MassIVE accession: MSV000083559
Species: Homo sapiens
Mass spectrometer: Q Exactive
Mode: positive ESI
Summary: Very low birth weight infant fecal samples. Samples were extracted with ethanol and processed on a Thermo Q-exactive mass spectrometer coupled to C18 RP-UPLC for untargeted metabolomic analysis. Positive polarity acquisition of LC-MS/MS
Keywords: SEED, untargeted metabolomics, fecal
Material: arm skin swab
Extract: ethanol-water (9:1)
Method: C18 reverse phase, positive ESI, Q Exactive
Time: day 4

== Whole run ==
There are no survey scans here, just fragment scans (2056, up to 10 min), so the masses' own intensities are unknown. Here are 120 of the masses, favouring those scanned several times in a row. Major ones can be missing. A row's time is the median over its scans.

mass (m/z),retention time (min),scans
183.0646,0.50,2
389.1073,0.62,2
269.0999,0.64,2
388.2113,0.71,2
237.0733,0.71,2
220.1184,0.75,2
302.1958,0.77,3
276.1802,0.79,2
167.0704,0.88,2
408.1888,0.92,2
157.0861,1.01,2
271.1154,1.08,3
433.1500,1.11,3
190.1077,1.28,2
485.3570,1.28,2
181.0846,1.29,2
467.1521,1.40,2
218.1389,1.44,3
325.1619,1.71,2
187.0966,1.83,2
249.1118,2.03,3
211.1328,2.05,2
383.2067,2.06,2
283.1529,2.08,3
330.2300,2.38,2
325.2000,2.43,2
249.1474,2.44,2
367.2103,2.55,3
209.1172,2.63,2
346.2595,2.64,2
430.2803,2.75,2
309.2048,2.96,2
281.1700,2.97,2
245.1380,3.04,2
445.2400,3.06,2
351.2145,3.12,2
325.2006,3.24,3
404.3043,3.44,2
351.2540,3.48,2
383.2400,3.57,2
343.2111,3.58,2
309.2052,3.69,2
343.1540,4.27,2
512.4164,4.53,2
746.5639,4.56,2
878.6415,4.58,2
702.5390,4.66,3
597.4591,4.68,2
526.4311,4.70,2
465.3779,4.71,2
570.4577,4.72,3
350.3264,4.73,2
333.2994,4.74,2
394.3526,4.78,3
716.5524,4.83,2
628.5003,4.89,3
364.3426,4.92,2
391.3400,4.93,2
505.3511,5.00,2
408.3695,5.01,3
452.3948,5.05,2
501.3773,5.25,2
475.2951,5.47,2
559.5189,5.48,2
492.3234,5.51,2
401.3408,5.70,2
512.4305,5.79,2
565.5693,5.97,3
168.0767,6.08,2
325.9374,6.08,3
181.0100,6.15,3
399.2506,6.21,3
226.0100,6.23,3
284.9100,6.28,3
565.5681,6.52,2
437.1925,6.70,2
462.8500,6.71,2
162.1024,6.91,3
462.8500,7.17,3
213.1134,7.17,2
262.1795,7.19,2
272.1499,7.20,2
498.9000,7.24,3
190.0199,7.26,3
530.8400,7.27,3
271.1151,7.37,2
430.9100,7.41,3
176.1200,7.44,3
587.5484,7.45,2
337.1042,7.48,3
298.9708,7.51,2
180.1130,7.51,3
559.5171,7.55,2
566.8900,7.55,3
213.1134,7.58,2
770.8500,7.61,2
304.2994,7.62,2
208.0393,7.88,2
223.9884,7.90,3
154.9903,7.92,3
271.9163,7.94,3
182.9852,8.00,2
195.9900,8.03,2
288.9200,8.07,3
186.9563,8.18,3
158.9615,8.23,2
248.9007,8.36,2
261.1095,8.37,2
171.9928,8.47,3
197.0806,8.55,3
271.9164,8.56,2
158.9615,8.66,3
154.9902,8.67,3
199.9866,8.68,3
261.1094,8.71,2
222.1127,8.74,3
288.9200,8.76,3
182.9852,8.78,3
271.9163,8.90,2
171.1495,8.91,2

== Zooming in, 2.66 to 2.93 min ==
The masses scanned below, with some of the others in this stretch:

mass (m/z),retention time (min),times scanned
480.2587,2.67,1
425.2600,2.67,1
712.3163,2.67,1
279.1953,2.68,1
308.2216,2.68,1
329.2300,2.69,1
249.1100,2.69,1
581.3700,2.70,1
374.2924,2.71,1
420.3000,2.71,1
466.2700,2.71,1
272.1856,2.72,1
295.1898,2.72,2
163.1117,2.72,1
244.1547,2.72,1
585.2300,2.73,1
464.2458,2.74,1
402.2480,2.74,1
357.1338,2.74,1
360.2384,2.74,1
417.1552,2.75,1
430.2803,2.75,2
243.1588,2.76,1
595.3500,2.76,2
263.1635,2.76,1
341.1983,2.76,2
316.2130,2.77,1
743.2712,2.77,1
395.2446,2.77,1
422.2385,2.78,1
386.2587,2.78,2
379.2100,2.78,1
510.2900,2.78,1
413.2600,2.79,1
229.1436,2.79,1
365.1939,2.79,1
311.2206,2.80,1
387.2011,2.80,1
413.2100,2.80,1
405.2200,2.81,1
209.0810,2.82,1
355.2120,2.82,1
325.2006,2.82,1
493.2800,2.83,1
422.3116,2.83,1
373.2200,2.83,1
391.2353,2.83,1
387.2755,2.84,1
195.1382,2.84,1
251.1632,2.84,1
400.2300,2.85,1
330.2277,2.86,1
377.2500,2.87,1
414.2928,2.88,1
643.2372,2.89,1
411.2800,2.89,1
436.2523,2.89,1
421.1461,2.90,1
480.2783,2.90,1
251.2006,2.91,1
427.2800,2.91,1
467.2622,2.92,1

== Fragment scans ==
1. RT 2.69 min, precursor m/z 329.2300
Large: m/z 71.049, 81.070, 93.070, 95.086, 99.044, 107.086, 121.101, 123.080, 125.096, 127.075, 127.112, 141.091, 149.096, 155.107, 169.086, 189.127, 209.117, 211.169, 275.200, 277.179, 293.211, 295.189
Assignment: Likely formula C18H32O5 ([M+H]+, ion C18H33O5+). (p = 0.84).
Annotated peaks: 71.049: C4H7O+ | 81.070: C6H9+ | 93.070: C7H9+ | 95.086: C7H11+ | 99.044: C5H7O2+ | 107.086: C8H11+ | 127.075: C7H11O2+ | 127.112: C8H15O+ | 141.091: C8H13O2+ | 149.096: C10H13O+ | 155.107: C9H15O2+ | 169.086: C9H13O3+ | 211.169: C13H23O2+ | 275.200: C18H27O2+ (3 H2O lost) | 277.179: C17H25O3+ | 293.211: C18H29O3+ (2 H2O lost) | 295.189: C17H27O4+

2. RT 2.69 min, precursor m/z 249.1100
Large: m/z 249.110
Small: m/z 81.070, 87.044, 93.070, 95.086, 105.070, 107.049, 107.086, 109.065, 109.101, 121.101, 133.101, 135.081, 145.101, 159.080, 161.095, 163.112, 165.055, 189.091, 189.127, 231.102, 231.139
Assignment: Best ion formula, uncertain: C12H18NaO4+. (p = 0.60).
Annotated peaks: 81.070: C6H9+ | 87.044: C4H7O2+ | 93.070: C7H9+ | 95.086: C7H11+ | 105.070: C8H9+ | 107.049: C7H7O+ | 107.086: C8H11+ | 109.065: C7H9O+ | 109.101: C8H13+ | 133.101: C10H13+ | 135.081: C9H11O+ | 145.101: C11H13+ | 159.080: C11H11O+ | 161.095: C11H13O+ | 163.112: C11H15O+ (CH3NaO3 lost) | 165.055: C9H9O3+ | 189.091: C12H13O2+ | 249.110: C12H18NaO4+ (precursor)

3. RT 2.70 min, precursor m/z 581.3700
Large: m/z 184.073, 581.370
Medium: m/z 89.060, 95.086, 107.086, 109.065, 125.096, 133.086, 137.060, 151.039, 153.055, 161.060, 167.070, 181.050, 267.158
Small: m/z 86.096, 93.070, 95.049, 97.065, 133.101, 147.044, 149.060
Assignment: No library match. Candidate ion formulas, none certain: C32H53O9+, score 0.28. By mass alone: 133.101 C10H13+, 107.086 C8H11+, 95.086 C7H11+, 93.070 C7H9+, 89.060 C4H9O2+, 86.096 C5H12N+. Possible markers: 89.060 (polyethylene glycol unit).

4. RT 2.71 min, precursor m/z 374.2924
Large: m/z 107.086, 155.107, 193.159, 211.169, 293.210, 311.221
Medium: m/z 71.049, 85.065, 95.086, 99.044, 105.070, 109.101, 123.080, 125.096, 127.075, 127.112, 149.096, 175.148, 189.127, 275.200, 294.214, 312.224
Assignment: Best ion formula, uncertain: C20H40NO5+. This scan alone may not settle the call. (p = 0.66).
Annotated peaks: 71.049: C4H7O+ | 85.065: C5H9O+ | 95.086: C7H11+ | 99.044: C5H7O2+ | 105.070: C8H9+ | 107.086: C8H11+ | 109.101: C8H13+ | 127.075: C7H11O2+ | 127.112: C8H15O+ | 149.096: C10H13O+ | 155.107: C9H15O2+ | 175.148: C13H19+ | 189.127: C13H17O+ | 193.159: C13H21O+ | 211.169: C13H23O2+ | 275.200: C18H27O2+ | 293.210: C18H29O3+ | 311.221: C18H31O4+

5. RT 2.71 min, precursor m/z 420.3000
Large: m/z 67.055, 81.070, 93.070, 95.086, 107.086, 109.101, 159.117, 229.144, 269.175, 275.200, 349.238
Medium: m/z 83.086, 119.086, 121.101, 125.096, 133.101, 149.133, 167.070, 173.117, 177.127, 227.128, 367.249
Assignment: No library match. No formula scored well. By mass alone: 159.117 C12H15+, 149.133 C11H17+, 133.101 C10H13+, 119.086 C9H11+, 109.101 C8H13+, 107.086 C8H11+, 95.086 C7H11+, 93.070 C7H9+, 83.086 C6H11+, 81.070 C6H9+, 67.055 C5H7+.

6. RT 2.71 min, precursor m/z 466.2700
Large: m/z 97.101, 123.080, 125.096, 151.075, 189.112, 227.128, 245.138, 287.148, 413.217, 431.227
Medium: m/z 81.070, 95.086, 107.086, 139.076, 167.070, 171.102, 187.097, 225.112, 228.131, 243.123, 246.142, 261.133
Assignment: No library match. No formula scored well. By mass alone: 107.086 C8H11+, 97.101 C7H13+, 95.086 C7H11+, 81.070 C6H9+.

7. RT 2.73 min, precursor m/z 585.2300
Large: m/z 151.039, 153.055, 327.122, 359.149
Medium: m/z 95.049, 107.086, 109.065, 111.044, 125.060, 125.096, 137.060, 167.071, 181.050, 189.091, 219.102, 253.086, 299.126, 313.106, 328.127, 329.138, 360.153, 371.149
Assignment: Likely formula C31H36O11 ([M+H]+, ion C31H37O11+). (p = 0.83).
Chance of each structure for C31H36O11 [M+H]+: COc1cc(C(=O)C(CO)Oc2c(OC)cc(C3Oc4c(OC)cc(CCCO)cc4C3CO)cc2OC)ccc1O (in silico) (17%) | COC1=CC2(C=C(OC)C1=O)C(CO)C(c1ccc(O)c(OC)c1)OC2C(CO)Oc1ccc(C=CCO)cc1OC (3%) | other (80%)
Annotated peaks: 95.049: C6H7O+ | 107.086: C8H11+ | 109.065: C7H9O+ | 111.044: C6H7O2+ | 125.060: C7H9O2+ | 137.060: C8H9O2+ | 151.039: C8H7O3+ | 153.055: C8H9O3+ | 167.071: C9H11O3+ | 181.050: C9H9O4+ | 189.091: C12H13O2+ | 219.102: C13H15O3+ | 253.086: C16H13O3+ | 299.126: C18H19O4+ | 313.106: C18H17O5+ | 327.122: C19H19O5+ | 329.138: C19H21O5+ | 359.149: C20H23O6+ | 371.149: C21H23O6+

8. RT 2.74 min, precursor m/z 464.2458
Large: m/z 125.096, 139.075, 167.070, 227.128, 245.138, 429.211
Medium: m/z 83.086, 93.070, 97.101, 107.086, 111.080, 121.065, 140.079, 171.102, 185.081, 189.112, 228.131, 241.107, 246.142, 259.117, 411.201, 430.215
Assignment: Best ion formula, uncertain: C21H38NO10+.
Annotated peaks: 83.086: C6H11+ | 93.070: C7H9+ | 97.101: C7H13+ | 107.086: C8H11+ | 111.080: C7H11O+ | 121.065: C8H9O+ | 139.075: C8H11O2+ | 167.070: C9H11O3+ | 171.102: C9H15O3+ | 185.081: C9H13O4+ | 189.112: C9H17O4+ | 227.128: C12H19O4+ | 241.107: C12H17O5+ | 245.138: C12H21O5+ | 259.117: C12H19O6+ | 411.201: C21H31O8+ (2 H2O + NH3 lost) | 429.211: C21H33O9+ (H2O + NH3 lost)

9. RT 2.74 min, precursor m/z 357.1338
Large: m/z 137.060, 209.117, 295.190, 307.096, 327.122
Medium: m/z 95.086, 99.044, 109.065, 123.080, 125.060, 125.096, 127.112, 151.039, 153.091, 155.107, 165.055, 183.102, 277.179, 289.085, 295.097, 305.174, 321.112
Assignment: [M+H]+ of C20H20O6; a weak lead is Balanophonin, COc1cc(C2Oc3c(OC)cc(C=CC=O)cc3C2CO)ccc1O or something close to it. (p = 0.50).
Chance of each structure for C20H20O6 [M+H]+: Balanophonin, COc1cc(C2Oc3c(OC)cc(C=CC=O)cc3C2CO)ccc1O (29%) | other (71%)
Annotated peaks: 95.086: C7H11+ | 99.044: C5H7O2+ | 109.065: C7H9O+ | 125.060: C7H9O2+ | 127.112: C8H15O+ | 137.060: C8H9O2+ | 151.039: C8H7O3+ | 153.091: C9H13O2+ | 155.107: C9H15O2+ | 165.055: C9H9O3+ | 183.102: C10H15O3+ | 209.117: C12H17O3+ | 289.085: C19H13O3+ | 295.097: C18H15O4+ (C2H6O2 lost) | 307.096: C19H15O4+ | 321.112: C20H17O4+ (2 H2O lost) | 327.122: C19H19O5+ (CH2O lost)

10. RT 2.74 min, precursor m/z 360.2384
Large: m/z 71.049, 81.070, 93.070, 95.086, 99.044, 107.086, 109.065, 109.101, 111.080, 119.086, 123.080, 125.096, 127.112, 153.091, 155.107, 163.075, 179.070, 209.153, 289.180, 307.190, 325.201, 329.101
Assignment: Likely formula C18H30O6 ([M+NH4]+, ion C18H34NO6+). (p = 0.93).
Annotated peaks: 71.049: C4H7O+ | 81.070: C6H9+ | 93.070: C7H9+ | 95.086: C7H11+ | 99.044: C5H7O2+ | 107.086: C8H11+ | 109.065: C7H9O+ | 109.101: C8H13+ | 111.080: C7H11O+ | 119.086: C9H11+ | 127.112: C8H15O+ | 153.091: C9H13O2+ | 155.107: C9H15O2+ | 163.075: C10H11O2+ | 179.070: C10H11O3+ | 209.153: C13H21O2+ | 289.180: C18H25O3+ | 307.190: C18H27O4+ (2 H2O + NH3 lost) | 325.201: C18H29O5+ (H2O + NH3 lost)

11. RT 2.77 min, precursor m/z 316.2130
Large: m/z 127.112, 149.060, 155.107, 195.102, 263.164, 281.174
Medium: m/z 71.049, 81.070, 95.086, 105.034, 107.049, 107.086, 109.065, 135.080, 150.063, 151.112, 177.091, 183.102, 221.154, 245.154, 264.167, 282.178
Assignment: Likely formula C16H26O5 ([M+NH4]+, ion C16H30NO5+). (p = 0.77).
Annotated peaks: 71.049: C4H7O+ | 81.070: C6H9+ | 95.086: C7H11+ | 105.034: C7H5O+ | 107.049: C7H7O+ | 107.086: C8H11+ | 109.065: C7H9O+ | 127.112: C8H15O+ | 135.080: C9H11O+ | 149.060: C9H9O2+ | 151.112: C10H15O+ | 155.107: C9H15O2+ | 183.102: C10H15O3+ | 221.154: C14H21O2+ | 245.154: C16H21O2+ | 263.164: C16H23O3+ (2 H2O + NH3 lost) | 281.174: C16H25O4+ (H2O + NH3 lost)

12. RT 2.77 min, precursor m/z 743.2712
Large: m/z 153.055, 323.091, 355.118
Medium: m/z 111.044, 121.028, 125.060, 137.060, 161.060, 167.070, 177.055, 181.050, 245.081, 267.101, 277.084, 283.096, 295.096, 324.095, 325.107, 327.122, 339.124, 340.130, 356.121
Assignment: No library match. Candidate ion formulas, none certain: C29H47N2O20+, score 0.15; C41H43O13+, score 0.15; C34H47O18+, score 0.11.

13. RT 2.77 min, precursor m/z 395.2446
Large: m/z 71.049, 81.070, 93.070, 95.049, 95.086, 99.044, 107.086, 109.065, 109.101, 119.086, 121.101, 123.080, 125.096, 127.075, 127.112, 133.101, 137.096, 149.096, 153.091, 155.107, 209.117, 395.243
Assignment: Best ion formula, uncertain: C22H35O6+. (p = 0.67).
Annotated peaks: 71.049: C4H7O+ | 81.070: C6H9+ | 93.070: C7H9+ | 95.049: C6H7O+ | 95.086: C7H11+ | 99.044: C5H7O2+ | 107.086: C8H11+ | 109.065: C7H9O+ | 109.101: C8H13+ | 119.086: C9H11+ | 127.075: C7H11O2+ | 127.112: C8H15O+ | 133.101: C10H13+ | 137.096: C9H13O+ | 149.096: C10H13O+ | 153.091: C9H13O2+ | 155.107: C9H15O2+ | 209.117: C12H17O3+ | 395.243: C22H35O6+ (precursor)

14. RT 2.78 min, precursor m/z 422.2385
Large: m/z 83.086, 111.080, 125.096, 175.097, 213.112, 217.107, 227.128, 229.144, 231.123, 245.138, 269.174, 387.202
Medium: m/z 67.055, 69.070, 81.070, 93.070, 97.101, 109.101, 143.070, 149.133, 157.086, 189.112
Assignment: Best ion formula, uncertain: C19H36NO9+.
Annotated peaks: 67.055: C5H7+ | 69.070: C5H9+ | 81.070: C6H9+ | 83.086: C6H11+ | 93.070: C7H9+ | 97.101: C7H13+ | 109.101: C8H13+ | 111.080: C7H11O+ | 143.070: C7H11O3+ | 149.133: C11H17+ | 157.086: C8H13O3+ | 175.097: C8H15O4+ | 189.112: C9H17O4+ | 213.112: C11H17O4+ | 217.107: C10H17O5+ | 227.128: C12H19O4+ | 229.144: C12H21O4+ | 231.123: C11H19O5+ | 245.138: C12H21O5+ | 269.174: C15H25O4+ | 387.202: C19H31O8+ (H2O + NH3 lost)

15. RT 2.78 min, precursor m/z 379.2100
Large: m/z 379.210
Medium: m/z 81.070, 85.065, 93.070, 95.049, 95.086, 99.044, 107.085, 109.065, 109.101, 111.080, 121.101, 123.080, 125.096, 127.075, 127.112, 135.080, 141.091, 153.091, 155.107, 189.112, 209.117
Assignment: Best ion formula, uncertain: C19H32NaO6+. This ion alone may not settle the call. (p = 0.82).
Annotated peaks: 81.070: C6H9+ | 85.065: C5H9O+ | 93.070: C7H9+ | 95.049: C6H7O+ | 95.086: C7H11+ | 99.044: C5H7O2+ | 107.085: C8H11+ | 109.065: C7H9O+ | 109.101: C8H13+ | 111.080: C7H11O+ | 127.075: C7H11O2+ | 127.112: C8H15O+ | 135.080: C9H11O+ | 141.091: C8H13O2+ | 153.091: C9H13O2+ | 155.107: C9H15O2+ | 189.112: C9H17O4+ | 209.117: C12H17O3+ | 379.210: C19H32NaO6+ (precursor)

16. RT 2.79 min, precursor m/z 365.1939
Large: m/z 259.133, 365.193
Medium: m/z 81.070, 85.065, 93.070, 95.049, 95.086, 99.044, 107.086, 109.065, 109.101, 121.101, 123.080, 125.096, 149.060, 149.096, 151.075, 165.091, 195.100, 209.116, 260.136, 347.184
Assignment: Comes out with scan 10, and the two masses fit one molecule, C18H30O6, as [M+NH4]+ there and [M+Na]+ here. Going by this scan only: Best ion formula, uncertain: C20H29O6+. This scan alone may not settle the call. (p = 0.81).
Annotated peaks: 81.070: C6H9+ | 85.065: C5H9O+ | 93.070: C7H9+ | 95.049: C6H7O+ | 95.086: C7H11+ | 99.044: C5H7O2+ | 107.086: C8H11+ | 109.065: C7H9O+ | 109.101: C8H13+ | 149.060: C9H9O2+ | 149.096: C10H13O+ | 151.075: C9H11O2+ | 165.091: C10H13O2+ | 259.133: C16H19O3+ | 347.184: C20H27O5+ (H2O lost) | 365.193: C20H29O6+ (precursor)

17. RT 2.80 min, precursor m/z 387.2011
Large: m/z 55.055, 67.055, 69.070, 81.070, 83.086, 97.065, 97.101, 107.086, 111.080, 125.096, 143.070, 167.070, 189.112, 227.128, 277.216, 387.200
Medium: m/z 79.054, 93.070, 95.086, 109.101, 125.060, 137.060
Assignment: Likely formula C19H30O8 ([M+H]+, ion C19H31O8+). (p = 0.77).
Annotated peaks: 55.055: C4H7+ | 67.055: C5H7+ | 69.070: C5H9+ | 79.054: C6H7+ | 81.070: C6H9+ | 83.086: C6H11+ | 93.070: C7H9+ | 95.086: C7H11+ | 97.065: C6H9O+ | 97.101: C7H13+ | 107.086: C8H11+ | 109.101: C8H13+ | 111.080: C7H11O+ | 125.060: C7H9O2+ | 137.060: C8H9O2+ | 143.070: C7H11O3+ | 167.070: C9H11O3+ | 189.112: C9H17O4+ | 227.128: C12H19O4+ | 387.200: C19H31O8+ (precursor)

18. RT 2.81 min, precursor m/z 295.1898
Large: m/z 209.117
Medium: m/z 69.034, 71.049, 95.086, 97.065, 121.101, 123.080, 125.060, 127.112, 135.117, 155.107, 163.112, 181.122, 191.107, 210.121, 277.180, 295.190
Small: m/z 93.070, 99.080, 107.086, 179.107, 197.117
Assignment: Likely formula C17H26O4 ([M+H]+, ion C17H27O4+). (p = 0.86).
Annotated peaks: 69.034: C4H5O+ | 71.049: C4H7O+ | 93.070: C7H9+ | 95.086: C7H11+ | 97.065: C6H9O+ | 99.080: C6H11O+ | 107.086: C8H11+ | 125.060: C7H9O2+ | 127.112: C8H15O+ | 135.117: C10H15+ | 155.107: C9H15O2+ | 163.112: C11H15O+ | 179.107: C11H15O2+ | 181.122: C11H17O2+ | 191.107: C12H15O2+ | 197.117: C11H17O3+ (C6H10O lost) | 209.117: C12H17O3+ (C5H10O lost) | 277.180: C17H25O3+ (H2O lost) | 295.190: C17H27O4+ (precursor)

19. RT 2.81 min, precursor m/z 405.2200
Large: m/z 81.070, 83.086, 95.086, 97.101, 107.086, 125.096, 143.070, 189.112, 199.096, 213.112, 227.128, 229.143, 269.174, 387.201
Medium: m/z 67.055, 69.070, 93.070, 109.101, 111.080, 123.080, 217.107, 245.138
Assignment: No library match. No formula scored well. By mass alone: 109.101 C8H13+, 107.086 C8H11+, 97.101 C7H13+, 95.086 C7H11+, 93.070 C7H9+, 83.086 C6H11+, 81.070 C6H9+, 69.070 C5H9+, 67.055 C5H7+.

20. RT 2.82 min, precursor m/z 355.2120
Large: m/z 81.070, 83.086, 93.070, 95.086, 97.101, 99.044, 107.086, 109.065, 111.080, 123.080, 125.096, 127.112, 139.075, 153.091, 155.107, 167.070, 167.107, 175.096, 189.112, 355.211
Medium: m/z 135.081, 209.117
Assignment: Best ion formula, uncertain: C19H31O6+. (p = 0.81).
Annotated peaks: 81.070: C6H9+ | 83.086: C6H11+ | 93.070: C7H9+ | 95.086: C7H11+ | 97.101: C7H13+ | 99.044: C5H7O2+ | 107.086: C8H11+ | 109.065: C7H9O+ | 111.080: C7H11O+ | 127.112: C8H15O+ | 135.081: C9H11O+ | 139.075: C8H11O2+ | 153.091: C9H13O2+ | 155.107: C9H15O2+ | 167.070: C9H11O3+ | 167.107: C10H15O2+ | 175.096: C8H15O4+ | 189.112: C9H17O4+ | 209.117: C12H17O3+ | 355.211: C19H31O6+ (precursor)

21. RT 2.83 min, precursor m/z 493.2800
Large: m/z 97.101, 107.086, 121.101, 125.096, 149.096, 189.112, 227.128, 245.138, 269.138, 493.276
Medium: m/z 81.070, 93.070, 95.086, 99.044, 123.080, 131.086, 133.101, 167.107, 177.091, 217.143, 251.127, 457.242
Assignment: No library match. Candidate ion formulas, none certain: C27H41O8+, score 0.49. By mass alone: 133.101 C10H13+, 131.086 C10H11+, 107.086 C8H11+, 97.101 C7H13+, 95.086 C7H11+, 93.070 C7H9+, 81.070 C6H9+.

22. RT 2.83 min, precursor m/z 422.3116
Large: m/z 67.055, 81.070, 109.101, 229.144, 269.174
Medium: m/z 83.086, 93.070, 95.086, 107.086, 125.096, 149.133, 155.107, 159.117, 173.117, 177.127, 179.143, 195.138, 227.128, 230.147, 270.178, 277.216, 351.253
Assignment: Likely formula C21H40O7 ([M+NH4]+, ion C21H44NO7+). (p = 0.90).
Annotated peaks: 67.055: C5H7+ | 81.070: C6H9+ | 83.086: C6H11+ | 93.070: C7H9+ | 95.086: C7H11+ | 107.086: C8H11+ | 109.101: C8H13+ | 149.133: C11H17+ | 155.107: C9H15O2+ | 159.117: C12H15+ | 173.117: C9H17O3+ | 177.127: C12H17O+ | 179.143: C12H19O+ | 195.138: C12H19O2+ | 227.128: C12H19O4+ | 229.144: C12H21O4+ | 277.216: C18H29O2+ | 351.253: C21H35O4+

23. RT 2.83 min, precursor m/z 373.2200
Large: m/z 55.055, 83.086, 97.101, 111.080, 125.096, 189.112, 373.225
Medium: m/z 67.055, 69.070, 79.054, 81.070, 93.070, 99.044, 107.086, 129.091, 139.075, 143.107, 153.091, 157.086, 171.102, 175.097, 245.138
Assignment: Likely formula C19H32O7 ([M+H]+, ion C19H33O7+). (p = 0.71).
Annotated peaks: 55.055: C4H7+ | 67.055: C5H7+ | 69.070: C5H9+ | 79.054: C6H7+ | 81.070: C6H9+ | 83.086: C6H11+ | 93.070: C7H9+ | 97.101: C7H13+ | 99.044: C5H7O2+ | 107.086: C8H11+ | 111.080: C7H11O+ | 129.091: C7H13O2+ | 139.075: C8H11O2+ | 143.107: C8H15O2+ | 153.091: C9H13O2+ | 157.086: C8H13O3+ | 171.102: C9H15O3+ | 175.097: C8H15O4+ | 189.112: C9H17O4+ | 245.138: C12H21O5+ | 373.225: C19H33O7+ (precursor)

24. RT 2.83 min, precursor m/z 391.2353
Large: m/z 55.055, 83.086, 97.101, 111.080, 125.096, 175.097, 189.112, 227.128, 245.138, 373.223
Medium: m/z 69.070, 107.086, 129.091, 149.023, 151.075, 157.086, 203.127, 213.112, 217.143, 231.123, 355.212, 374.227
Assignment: Best ion formula, uncertain: C19H35O8+.
Annotated peaks: 55.055: C4H7+ | 69.070: C5H9+ | 83.086: C6H11+ | 97.101: C7H13+ | 107.086: C8H11+ | 111.080: C7H11O+ | 129.091: C7H13O2+ | 149.023: C8H5O3+ | 151.075: C9H11O2+ | 157.086: C8H13O3+ | 175.097: C8H15O4+ | 189.112: C9H17O4+ | 203.127: C10H19O4+ | 213.112: C11H17O4+ | 217.143: C11H21O4+ | 227.128: C12H19O4+ | 231.123: C11H19O5+ | 245.138: C12H21O5+ | 355.212: C19H31O6+ (2 H2O lost) | 373.223: C19H33O7+ (H2O lost)

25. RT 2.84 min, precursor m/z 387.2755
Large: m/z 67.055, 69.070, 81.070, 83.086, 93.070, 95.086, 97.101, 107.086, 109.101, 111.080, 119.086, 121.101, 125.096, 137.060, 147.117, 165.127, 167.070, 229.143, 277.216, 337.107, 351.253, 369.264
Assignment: Likely formula C21H38O6 ([M+H]+, ion C21H39O6+). (p = 0.74).
Annotated peaks: 67.055: C5H7+ | 69.070: C5H9+ | 81.070: C6H9+ | 83.086: C6H11+ | 93.070: C7H9+ | 95.086: C7H11+ | 97.101: C7H13+ | 107.086: C8H11+ | 109.101: C8H13+ | 111.080: C7H11O+ | 119.086: C9H11+ | 137.060: C8H9O2+ | 147.117: C11H15+ | 165.127: C11H17O+ | 167.070: C9H11O3+ | 229.143: C12H21O4+ | 277.216: C18H29O2+ | 351.253: C21H35O4+ (2 H2O lost) | 369.264: C21H37O5+ (H2O lost)

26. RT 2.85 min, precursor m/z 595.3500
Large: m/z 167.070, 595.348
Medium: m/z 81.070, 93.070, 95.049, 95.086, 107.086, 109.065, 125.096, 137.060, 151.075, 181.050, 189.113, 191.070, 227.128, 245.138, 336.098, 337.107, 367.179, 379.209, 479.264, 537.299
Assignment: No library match. No formula scored well. By mass alone: 107.086 C8H11+, 95.086 C7H11+, 93.070 C7H9+, 81.070 C6H9+.

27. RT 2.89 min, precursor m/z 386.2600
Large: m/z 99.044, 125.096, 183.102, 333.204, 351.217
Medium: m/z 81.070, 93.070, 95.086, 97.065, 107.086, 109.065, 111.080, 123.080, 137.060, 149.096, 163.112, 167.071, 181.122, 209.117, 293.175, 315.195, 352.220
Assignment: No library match. No formula scored well. By mass alone: 107.086 C8H11+, 95.086 C7H11+, 93.070 C7H9+, 81.070 C6H9+.

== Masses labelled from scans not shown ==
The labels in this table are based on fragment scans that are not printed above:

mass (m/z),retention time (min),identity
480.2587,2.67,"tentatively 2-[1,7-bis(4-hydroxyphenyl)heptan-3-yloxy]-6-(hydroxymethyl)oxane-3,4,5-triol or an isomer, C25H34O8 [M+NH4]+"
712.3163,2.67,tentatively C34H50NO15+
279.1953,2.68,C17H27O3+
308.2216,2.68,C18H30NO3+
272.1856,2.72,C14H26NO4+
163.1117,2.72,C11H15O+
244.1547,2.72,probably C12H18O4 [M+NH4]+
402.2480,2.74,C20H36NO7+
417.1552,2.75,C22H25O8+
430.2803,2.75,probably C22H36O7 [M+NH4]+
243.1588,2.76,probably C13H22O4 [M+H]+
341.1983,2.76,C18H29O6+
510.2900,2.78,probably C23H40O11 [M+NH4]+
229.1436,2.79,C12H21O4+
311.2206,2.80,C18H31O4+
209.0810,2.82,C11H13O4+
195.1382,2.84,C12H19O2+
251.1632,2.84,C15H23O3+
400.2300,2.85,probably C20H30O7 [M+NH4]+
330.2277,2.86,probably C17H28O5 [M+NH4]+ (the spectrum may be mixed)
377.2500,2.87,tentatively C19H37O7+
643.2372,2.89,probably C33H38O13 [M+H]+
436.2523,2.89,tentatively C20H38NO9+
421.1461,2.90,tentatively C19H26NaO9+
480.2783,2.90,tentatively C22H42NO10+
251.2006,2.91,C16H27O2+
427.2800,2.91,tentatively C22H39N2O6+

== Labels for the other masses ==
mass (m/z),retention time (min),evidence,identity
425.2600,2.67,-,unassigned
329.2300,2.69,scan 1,probably C18H32O5 [M+H]+
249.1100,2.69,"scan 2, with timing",probably [M+Na]+ of the molecule that gives 244.1547 (C12H18O4)
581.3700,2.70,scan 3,unassigned
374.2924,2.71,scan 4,tentatively C20H40NO5+
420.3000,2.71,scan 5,unassigned
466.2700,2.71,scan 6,unassigned
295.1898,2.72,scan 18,probably C17H26O4 [M+H]+
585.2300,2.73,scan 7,probably C31H36O11 [M+H]+
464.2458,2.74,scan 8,tentatively C21H38NO10+
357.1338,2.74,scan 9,"tentatively Balanophonin or an isomer, C20H20O6 [M+H]+"
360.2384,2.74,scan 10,probably C18H30O6 [M+NH4]+
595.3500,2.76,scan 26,unassigned
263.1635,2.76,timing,probably [M+H-2H2O]+ of the molecule that gives 316.2130 (C16H26O5)
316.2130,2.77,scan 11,probably C16H26O5 [M+NH4]+
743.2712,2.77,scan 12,unassigned
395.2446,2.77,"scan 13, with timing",probably [M+H-H2O]+ of the molecule that gives 430.2803 (C22H36O7)
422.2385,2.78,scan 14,tentatively C19H36NO9+
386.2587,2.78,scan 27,unassigned
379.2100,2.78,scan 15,tentatively C19H32NaO6+
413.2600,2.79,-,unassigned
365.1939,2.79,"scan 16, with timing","tentatively C20H29O6+, though it may just be [M+Na]+ of the molecule that gives 360.2384 (C18H30O6)"
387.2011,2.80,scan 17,probably C19H30O8 [M+H]+
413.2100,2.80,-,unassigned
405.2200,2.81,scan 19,unassigned
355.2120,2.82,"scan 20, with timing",probably [M+H-H2O]+ of the molecule that gives 373.2200 (C19H32O7)
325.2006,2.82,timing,probably [M+H-H2O]+ of the molecule that gives 360.2384 (C18H30O6)
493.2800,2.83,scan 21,unassigned
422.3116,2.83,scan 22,probably C21H40O7 [M+NH4]+
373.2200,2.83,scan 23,probably C19H32O7 [M+H]+
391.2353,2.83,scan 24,tentatively C19H35O8+
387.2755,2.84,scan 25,probably C21H38O6 [M+H]+
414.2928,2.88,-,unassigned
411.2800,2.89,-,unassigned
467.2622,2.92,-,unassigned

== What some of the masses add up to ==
- At 2.72 min, 2 masses probably come from one molecule, C12H18O4: 244.1547 [M+NH4]+ and 249.1100 [M+Na]+.
- At 2.74 min, 2 masses probably come from one molecule, C18H30O6: 360.2384 [M+NH4]+ and 325.2006 [M+H-H2O]+.
- At 2.75 min, 2 masses probably come from one molecule, C22H36O7: 430.2803 [M+NH4]+ and 395.2446 [M+H-H2O]+.
- At 2.77 min, 2 masses probably come from one molecule, C16H26O5: 316.2130 [M+NH4]+ and 263.1635 [M+H-2H2O]+.
- At 2.83 min, 2 masses probably come from one molecule, C19H32O7: 373.2200 [M+H]+ and 355.2120 [M+H-H2O]+.